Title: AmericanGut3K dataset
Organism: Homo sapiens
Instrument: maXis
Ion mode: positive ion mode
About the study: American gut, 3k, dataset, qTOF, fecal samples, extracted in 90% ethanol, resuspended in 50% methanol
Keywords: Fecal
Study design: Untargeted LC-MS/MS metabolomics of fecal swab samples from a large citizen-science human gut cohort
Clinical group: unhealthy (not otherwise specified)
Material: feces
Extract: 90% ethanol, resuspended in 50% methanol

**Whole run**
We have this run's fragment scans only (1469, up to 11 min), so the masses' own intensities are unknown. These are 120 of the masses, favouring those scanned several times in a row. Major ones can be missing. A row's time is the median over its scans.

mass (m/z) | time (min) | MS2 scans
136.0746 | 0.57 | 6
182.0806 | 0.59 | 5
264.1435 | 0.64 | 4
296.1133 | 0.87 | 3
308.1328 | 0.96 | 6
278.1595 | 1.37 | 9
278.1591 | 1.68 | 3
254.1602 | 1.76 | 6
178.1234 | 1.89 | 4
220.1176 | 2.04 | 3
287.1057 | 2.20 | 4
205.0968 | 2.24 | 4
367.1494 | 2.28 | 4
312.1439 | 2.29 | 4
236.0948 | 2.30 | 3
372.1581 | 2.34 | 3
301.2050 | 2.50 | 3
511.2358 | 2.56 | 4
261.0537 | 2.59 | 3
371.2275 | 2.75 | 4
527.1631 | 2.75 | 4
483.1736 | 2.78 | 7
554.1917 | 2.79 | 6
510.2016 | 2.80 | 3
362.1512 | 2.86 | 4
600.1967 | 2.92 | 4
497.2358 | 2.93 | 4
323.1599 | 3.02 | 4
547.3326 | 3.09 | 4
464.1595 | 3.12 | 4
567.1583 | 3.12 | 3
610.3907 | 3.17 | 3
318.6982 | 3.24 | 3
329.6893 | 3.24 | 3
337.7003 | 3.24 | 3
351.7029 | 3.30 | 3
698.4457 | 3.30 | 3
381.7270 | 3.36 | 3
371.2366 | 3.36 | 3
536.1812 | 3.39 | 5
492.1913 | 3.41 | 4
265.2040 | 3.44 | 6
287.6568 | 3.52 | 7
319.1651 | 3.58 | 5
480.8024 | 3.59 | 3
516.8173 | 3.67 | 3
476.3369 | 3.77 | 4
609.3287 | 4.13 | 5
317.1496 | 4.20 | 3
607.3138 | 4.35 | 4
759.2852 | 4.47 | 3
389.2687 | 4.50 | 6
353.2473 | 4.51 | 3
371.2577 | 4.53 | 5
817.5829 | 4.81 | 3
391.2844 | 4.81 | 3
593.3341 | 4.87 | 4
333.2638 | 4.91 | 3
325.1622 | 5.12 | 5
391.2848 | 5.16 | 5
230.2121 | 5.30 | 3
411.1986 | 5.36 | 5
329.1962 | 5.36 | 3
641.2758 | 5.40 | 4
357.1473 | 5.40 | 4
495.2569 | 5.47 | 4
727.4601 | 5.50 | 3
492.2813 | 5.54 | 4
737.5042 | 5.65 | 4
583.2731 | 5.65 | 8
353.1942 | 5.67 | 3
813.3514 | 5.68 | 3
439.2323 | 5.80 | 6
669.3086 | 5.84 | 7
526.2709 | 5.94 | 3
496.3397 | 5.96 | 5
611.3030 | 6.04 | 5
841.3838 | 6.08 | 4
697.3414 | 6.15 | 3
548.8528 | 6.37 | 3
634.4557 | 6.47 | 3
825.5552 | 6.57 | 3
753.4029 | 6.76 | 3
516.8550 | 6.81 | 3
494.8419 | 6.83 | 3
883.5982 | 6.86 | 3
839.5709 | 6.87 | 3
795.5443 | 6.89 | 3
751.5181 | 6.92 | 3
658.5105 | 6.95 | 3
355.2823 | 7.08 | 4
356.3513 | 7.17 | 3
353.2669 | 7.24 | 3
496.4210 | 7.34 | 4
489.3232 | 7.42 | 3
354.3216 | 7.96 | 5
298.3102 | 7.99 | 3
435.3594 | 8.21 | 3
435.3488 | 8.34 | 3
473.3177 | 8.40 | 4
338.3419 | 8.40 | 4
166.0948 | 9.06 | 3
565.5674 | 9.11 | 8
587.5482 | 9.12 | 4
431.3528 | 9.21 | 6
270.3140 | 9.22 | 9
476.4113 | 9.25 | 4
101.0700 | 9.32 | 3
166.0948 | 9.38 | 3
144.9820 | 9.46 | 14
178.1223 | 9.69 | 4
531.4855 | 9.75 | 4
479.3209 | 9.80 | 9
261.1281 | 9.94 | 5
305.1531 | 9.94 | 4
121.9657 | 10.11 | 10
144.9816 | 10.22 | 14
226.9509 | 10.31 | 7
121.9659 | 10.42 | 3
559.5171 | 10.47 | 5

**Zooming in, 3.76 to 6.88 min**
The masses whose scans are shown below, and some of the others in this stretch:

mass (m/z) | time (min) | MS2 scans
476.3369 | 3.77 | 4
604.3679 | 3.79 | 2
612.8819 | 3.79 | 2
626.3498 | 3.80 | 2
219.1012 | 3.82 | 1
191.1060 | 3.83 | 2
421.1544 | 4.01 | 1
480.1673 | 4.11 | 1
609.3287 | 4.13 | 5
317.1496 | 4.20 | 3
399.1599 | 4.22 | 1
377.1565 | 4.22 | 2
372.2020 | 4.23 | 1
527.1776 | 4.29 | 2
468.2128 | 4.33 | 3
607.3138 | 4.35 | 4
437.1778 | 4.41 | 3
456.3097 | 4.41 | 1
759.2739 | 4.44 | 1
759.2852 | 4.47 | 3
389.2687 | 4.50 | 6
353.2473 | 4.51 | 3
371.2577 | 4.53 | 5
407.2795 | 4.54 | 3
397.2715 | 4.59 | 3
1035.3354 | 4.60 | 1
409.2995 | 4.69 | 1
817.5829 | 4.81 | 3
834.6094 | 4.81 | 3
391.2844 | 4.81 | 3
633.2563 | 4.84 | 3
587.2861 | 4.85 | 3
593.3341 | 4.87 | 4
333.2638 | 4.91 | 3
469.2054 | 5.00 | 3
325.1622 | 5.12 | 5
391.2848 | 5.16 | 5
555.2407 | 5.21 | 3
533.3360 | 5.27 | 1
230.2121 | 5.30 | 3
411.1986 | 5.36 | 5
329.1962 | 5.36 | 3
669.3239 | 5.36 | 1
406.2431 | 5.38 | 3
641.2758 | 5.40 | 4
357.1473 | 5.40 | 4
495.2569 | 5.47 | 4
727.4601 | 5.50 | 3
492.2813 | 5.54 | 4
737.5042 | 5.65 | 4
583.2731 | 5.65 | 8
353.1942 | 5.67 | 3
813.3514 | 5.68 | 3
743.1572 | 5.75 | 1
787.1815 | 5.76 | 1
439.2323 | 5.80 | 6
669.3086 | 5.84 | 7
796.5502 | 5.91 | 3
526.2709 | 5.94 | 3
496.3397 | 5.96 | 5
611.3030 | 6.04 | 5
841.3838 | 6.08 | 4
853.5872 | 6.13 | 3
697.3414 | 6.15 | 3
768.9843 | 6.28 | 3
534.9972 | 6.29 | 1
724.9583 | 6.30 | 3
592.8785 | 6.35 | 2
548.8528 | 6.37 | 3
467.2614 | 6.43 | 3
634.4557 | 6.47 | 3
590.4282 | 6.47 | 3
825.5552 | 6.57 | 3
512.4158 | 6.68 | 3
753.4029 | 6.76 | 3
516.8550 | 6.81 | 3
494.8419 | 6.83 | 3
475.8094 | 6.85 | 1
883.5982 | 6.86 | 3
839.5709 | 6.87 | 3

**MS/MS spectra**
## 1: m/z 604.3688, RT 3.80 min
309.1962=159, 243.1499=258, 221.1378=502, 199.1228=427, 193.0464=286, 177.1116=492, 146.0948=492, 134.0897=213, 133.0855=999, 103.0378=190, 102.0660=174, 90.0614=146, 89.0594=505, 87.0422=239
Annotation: Best ion formula, uncertain: C30H54NO11+. A better scan would help confirm this.

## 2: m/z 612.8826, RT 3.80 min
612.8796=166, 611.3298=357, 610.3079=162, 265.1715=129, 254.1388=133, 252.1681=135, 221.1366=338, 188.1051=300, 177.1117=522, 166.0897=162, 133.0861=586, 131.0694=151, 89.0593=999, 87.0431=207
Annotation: Small ions: 133.0861 C6H13O3+, 89.0593 C4H9O2+, 87.0431 C4H7O2+.

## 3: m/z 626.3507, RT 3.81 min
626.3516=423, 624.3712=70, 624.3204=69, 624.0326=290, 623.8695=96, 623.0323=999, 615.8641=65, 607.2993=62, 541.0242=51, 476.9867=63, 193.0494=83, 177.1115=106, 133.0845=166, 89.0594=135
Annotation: Best ion formula, uncertain: C30H53NNaO11+. Another ion of the same compound would help confirm this. Much of the strong signal is not assigned to this ion.

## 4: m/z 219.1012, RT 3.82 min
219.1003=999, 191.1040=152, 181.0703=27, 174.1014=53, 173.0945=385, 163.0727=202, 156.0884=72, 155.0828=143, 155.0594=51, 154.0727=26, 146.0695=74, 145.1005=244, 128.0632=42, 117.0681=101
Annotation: Precursor loses CH2O2 to 173.0945, C2H2O3 to 145.1005. Composition C13H15O3+; not identified further. A better scan would help confirm this.

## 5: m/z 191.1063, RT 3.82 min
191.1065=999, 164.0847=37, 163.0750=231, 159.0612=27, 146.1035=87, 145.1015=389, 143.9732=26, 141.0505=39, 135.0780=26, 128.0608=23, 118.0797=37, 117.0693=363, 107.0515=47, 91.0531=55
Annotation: Precursor loses C2H4 to 163.0750, CH2O2 to 145.1015. Composition C12H15O2+; not identified further. A better scan would help confirm this.

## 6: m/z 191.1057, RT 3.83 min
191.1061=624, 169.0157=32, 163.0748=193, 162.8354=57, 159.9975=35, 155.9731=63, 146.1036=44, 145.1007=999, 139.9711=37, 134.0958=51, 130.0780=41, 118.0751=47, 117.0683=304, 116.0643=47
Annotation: Precursor loses C2H4 to 163.0748, CH2O2 to 145.1007. Composition C12H15O2+; not identified further. A better scan would help confirm this.

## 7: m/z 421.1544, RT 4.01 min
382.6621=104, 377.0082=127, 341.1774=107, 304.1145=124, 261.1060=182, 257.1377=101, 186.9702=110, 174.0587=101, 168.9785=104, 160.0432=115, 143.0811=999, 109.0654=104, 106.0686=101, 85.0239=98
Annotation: Composition C22H22ClN6O+; not identified further. A better scan would help confirm this.

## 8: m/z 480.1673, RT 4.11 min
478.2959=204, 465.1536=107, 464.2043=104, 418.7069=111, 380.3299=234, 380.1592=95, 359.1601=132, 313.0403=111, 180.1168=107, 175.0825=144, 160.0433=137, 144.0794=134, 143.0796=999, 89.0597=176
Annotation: Small ions: 89.0597 C4H9O2+.

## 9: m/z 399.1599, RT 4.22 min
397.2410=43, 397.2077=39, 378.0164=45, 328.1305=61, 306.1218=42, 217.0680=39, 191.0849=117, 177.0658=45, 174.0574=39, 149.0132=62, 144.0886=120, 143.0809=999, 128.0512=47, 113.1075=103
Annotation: Small ions: 143.0809 C6H11N2O2+, 113.1075 C6H13N2+.

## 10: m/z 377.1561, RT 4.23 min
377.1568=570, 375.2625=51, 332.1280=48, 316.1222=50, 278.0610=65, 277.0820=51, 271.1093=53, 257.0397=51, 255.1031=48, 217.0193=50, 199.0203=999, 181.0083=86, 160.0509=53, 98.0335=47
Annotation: Ion C18H26NaO7+, likely [M+Na]+ of C18H26O7; structure open. A better scan would help confirm this.
Candidates for C18H26O7 [M+Na]+, with the chance of each:
Propofol .beta.-Glucuronide, CC(C)c1cccc(C(C)C)c1OC1OC(C(=O)O)C(O)C(O)C1O: 0.23
not listed: 0.77

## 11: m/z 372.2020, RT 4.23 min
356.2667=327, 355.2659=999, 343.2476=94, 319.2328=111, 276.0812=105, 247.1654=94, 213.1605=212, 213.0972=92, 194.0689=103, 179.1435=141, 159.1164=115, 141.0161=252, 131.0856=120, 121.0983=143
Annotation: Elutes with scan 10, and the two masses fit one molecule, C18H26O7, as [M+Na]+ there and [M+NH4]+ here. So this ion is probably C18H30NO7+.

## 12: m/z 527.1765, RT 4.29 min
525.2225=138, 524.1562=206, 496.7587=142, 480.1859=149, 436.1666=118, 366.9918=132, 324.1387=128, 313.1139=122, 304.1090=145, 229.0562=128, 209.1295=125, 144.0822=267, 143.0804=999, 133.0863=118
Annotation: Small ions: 143.0804 C6H11N2O2+, 133.0863 C6H13O3+.

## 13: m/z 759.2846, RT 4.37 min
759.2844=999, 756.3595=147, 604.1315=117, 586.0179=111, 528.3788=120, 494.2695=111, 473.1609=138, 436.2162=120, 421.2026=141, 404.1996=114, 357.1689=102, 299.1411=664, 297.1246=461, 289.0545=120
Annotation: Ion C39H43N4O12+, likely [M+H]+ of C39H42N4O12; structure open. A better scan would help confirm this.

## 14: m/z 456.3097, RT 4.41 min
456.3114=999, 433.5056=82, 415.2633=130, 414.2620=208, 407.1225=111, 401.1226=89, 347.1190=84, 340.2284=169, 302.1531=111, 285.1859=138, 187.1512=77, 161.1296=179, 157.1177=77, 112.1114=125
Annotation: Precursor loses C3H6 to 414.2620. Small ions: 112.1114 C7H14N+.

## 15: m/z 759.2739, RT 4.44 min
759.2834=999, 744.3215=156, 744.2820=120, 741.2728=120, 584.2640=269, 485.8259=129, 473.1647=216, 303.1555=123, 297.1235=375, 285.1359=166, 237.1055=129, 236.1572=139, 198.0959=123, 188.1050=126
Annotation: No confident match or formula.

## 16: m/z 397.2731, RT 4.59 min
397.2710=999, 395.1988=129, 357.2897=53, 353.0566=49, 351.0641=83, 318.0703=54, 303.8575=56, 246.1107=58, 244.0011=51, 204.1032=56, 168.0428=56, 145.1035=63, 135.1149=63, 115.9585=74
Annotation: Best ion formula, uncertain: C24H38NaO3+. A better scan would help confirm this.

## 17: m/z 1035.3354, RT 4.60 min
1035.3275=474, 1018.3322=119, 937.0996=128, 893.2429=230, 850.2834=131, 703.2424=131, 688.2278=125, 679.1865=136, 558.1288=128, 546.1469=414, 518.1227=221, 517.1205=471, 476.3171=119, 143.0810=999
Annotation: Best ion formula, uncertain: C46H55N10O14S2+.
Candidates for C46H54N10O14S2 [M+H]+, with the chance of each:
CCN1CCN(C(=O)NC(C(=O)NC2C(=O)N3C2SC(C)(C)C3C(=O)N2C(C(NC(=O)C(NC(=O)N3CCN(CC)C(=O)C3=O)c3ccccc3)C(=O)O)SC(C)(C)C2C(=O)O)c2ccccc2)C(=O)C1=O: 0.38
not listed: 0.62

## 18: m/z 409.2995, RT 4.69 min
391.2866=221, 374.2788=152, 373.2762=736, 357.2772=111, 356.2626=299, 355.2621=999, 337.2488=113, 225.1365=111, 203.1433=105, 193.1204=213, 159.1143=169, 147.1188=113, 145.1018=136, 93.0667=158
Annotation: Precursor loses H2O to 391.2866, 2 H2O to 373.2762. Small ions: 145.1018 C11H13+.

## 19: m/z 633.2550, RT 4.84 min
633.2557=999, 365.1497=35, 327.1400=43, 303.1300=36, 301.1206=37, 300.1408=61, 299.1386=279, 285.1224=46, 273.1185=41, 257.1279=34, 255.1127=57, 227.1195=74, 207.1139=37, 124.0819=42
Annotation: Best ion formula, uncertain: C33H37N4O9+. This spectrum alone may not be enough to confirm it.

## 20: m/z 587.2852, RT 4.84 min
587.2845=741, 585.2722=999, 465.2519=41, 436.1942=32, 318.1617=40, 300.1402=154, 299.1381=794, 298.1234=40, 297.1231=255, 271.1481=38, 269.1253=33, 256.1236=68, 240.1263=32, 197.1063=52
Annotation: Assigned product ions: 465.2519 C31H33N2O2+, 299.1381 C17H19N2O3+, 297.1231 C17H17N2O3+, 197.1063 C13H13N2+. Ion C33H39N4O6+, likely [M+H]+ of C33H38N4O6; structure open.

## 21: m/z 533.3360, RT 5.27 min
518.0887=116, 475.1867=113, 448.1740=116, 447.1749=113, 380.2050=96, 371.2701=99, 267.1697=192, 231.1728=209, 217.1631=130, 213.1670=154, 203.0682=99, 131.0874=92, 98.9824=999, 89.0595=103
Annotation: Best ion formula, uncertain: C24H55O8P2+. A better scan would help confirm this. Much of the strong signal is not assigned to this ion.

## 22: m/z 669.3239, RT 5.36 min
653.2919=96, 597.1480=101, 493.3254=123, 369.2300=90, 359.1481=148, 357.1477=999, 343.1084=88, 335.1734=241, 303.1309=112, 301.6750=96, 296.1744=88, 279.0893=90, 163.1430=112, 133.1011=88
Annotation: Best ion formula, uncertain: C35H50NaO11+. Another ion of the same compound would help confirm this.

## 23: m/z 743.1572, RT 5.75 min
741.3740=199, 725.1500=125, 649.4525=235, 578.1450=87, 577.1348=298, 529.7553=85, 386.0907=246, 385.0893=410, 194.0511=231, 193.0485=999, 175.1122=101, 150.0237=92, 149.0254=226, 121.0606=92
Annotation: Best ion formula, uncertain: C38H31O16+. A better scan would help confirm this.
Candidates for C38H30O16 [M+H]+, with the chance of each:
O=C(O)c1ccc(C(=O)OCCOC(=O)c2ccc(C(=O)OCCOC(=O)c3ccc(C(=O)OCCOC(=O)c4ccc(C(=O)O)cc4)cc3)cc2)cc1: 0.27
not listed: 0.73

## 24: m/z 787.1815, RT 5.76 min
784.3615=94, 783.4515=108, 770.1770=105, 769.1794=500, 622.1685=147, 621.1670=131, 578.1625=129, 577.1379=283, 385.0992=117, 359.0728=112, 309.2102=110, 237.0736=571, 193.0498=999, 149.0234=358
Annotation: Best ion formula, uncertain: C40H35O17+. A better scan would help confirm this.
Candidates for C40H34O17 [M+H]+, with the chance of each:
O=C(O)c1ccc(C(=O)OCCOC(=O)c2ccc(C(=O)OCCOC(=O)c3ccc(C(=O)OCCOC(=O)c4ccc(C(=O)OCCO)cc4)cc3)cc2)cc1: 0.27
not listed: 0.73

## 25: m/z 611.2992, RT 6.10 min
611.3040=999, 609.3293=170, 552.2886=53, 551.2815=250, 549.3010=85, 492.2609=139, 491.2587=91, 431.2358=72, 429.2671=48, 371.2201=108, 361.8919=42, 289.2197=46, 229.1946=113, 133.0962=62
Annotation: Precursor loses C6H12O6 to 431.2358. Best ion formula, uncertain: C29H48NaO12+. A better scan would help confirm this.

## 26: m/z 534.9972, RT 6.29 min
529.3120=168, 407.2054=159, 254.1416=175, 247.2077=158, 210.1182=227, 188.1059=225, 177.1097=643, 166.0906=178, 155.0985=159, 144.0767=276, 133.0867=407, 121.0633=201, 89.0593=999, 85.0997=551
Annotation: Small ions: 133.0867 C6H13O3+, 89.0593 C4H9O2+.

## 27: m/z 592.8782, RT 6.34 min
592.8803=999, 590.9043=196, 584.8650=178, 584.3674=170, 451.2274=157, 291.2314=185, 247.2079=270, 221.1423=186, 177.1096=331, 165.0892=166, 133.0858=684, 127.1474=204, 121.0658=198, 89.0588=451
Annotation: Small ions: 127.1474 C9H19+, 89.0588 C4H9O2+.

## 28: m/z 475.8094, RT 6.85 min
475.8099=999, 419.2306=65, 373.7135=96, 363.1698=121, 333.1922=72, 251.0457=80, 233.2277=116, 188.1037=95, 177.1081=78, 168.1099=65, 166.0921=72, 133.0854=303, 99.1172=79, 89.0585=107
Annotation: Small ions: 99.1172 C7H15+, 89.0585 C4H9O2+.

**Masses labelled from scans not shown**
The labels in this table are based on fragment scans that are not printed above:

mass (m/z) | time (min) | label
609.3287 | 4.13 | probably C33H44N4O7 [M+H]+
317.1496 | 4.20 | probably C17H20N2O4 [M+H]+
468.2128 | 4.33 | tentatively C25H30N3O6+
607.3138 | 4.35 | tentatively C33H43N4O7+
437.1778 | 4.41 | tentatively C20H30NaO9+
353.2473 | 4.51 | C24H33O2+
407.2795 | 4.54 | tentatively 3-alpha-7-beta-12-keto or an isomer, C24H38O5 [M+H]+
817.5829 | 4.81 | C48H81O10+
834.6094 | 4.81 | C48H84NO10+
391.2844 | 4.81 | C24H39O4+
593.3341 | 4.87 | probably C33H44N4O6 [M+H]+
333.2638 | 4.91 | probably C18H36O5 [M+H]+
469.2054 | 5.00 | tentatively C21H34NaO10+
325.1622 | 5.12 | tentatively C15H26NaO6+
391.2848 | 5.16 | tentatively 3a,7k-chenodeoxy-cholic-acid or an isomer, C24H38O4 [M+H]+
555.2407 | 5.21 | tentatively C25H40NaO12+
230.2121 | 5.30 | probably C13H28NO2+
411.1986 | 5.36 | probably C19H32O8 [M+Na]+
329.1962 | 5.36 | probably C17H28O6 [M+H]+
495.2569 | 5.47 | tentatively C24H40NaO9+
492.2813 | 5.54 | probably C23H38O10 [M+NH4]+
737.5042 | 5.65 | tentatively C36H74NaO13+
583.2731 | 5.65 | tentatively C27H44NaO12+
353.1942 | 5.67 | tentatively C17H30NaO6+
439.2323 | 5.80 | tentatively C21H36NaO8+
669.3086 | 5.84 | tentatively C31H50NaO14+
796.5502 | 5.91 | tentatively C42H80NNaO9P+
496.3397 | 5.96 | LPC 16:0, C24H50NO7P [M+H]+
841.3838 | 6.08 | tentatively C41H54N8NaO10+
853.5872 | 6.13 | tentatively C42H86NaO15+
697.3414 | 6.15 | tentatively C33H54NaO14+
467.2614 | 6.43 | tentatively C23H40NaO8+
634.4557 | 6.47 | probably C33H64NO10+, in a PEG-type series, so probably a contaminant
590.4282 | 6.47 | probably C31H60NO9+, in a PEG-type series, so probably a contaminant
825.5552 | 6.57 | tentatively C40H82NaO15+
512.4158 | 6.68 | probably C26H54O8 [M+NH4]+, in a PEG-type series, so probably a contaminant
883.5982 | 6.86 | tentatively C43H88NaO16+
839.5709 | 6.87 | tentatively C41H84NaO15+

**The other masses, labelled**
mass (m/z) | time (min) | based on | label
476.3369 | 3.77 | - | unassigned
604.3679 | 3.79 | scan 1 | tentatively C30H54NO11+
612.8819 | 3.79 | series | likely an ethoxylated polymer, one of a series 44.026 Da apart in neutral mass
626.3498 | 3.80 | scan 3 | tentatively C30H53NNaO11+ (the spectrum may be mixed)
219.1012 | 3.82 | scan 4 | probably C13H15O3+
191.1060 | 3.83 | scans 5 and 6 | probably C12H15O2+
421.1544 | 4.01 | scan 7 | probably C22H22ClN6O+
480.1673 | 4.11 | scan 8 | unassigned
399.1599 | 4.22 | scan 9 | unassigned
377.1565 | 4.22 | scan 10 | probably C18H26O7 [M+Na]+
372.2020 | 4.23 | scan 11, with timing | probably [M+NH4]+ of the molecule that gives 377.1565 (C18H26O7)
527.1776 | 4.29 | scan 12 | unassigned
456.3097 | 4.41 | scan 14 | unassigned
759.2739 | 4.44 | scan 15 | unassigned
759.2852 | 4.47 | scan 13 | probably C39H42N4O12 [M+H]+
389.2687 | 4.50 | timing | probably [M+H-H2O]+ of the molecule that gives 407.2795 (tentatively 3-alpha-7-beta-12-keto or an isomer)
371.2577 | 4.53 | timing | probably [M+H-2H2O]+ of the molecule that gives 407.2795 (tentatively 3-alpha-7-beta-12-keto or an isomer)
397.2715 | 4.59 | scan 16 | tentatively C24H38NaO3+
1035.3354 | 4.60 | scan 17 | tentatively C46H55N10O14S2+
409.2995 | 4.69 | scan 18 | unassigned
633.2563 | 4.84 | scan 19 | tentatively C33H37N4O9+
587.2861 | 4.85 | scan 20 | probably C33H38N4O6 [M+H]+
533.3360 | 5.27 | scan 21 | tentatively C24H55O8P2+ (the spectrum may be mixed)
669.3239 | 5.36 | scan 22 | tentatively C35H50NaO11+
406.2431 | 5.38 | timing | probably [M+NH4]+ of the molecule that gives 411.1986 (C19H32O8)
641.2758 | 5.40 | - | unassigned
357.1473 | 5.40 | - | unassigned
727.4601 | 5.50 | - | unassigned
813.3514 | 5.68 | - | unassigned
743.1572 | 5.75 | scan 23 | tentatively C38H31O16+
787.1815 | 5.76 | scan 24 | tentatively C40H35O17+
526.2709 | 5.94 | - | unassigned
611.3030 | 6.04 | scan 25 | tentatively C29H48NaO12+
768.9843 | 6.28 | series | likely an ethoxylated polymer, one of a series 44.026 Da apart in neutral mass
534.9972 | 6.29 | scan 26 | unassigned
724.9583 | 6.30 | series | likely an ethoxylated polymer, one of a series 44.026 Da apart in neutral mass
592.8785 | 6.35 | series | likely an ethoxylated polymer, one of a series 44.026 Da apart in neutral mass
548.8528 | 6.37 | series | likely an ethoxylated polymer, one of a series 44.026 Da apart in neutral mass
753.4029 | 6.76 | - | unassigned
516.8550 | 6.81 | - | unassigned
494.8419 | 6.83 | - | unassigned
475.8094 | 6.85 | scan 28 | unassigned

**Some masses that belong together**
- At 4.22 min, 2 masses probably come from one molecule, C18H26O7: 377.1565 [M+Na]+ and 372.2020 [M+NH4]+.
- At 4.54 min, 3 masses probably come from one molecule, tentatively 3-alpha-7-beta-12-keto or an isomer (C24H38O5): 407.2795 [M+H]+, 389.2687 [M+H-H2O]+ and 371.2577 [M+H-2H2O]+.
- At 5.36 min, 2 masses probably come from one molecule, C19H32O8: 411.1986 [M+Na]+ and 406.2431 [M+NH4]+.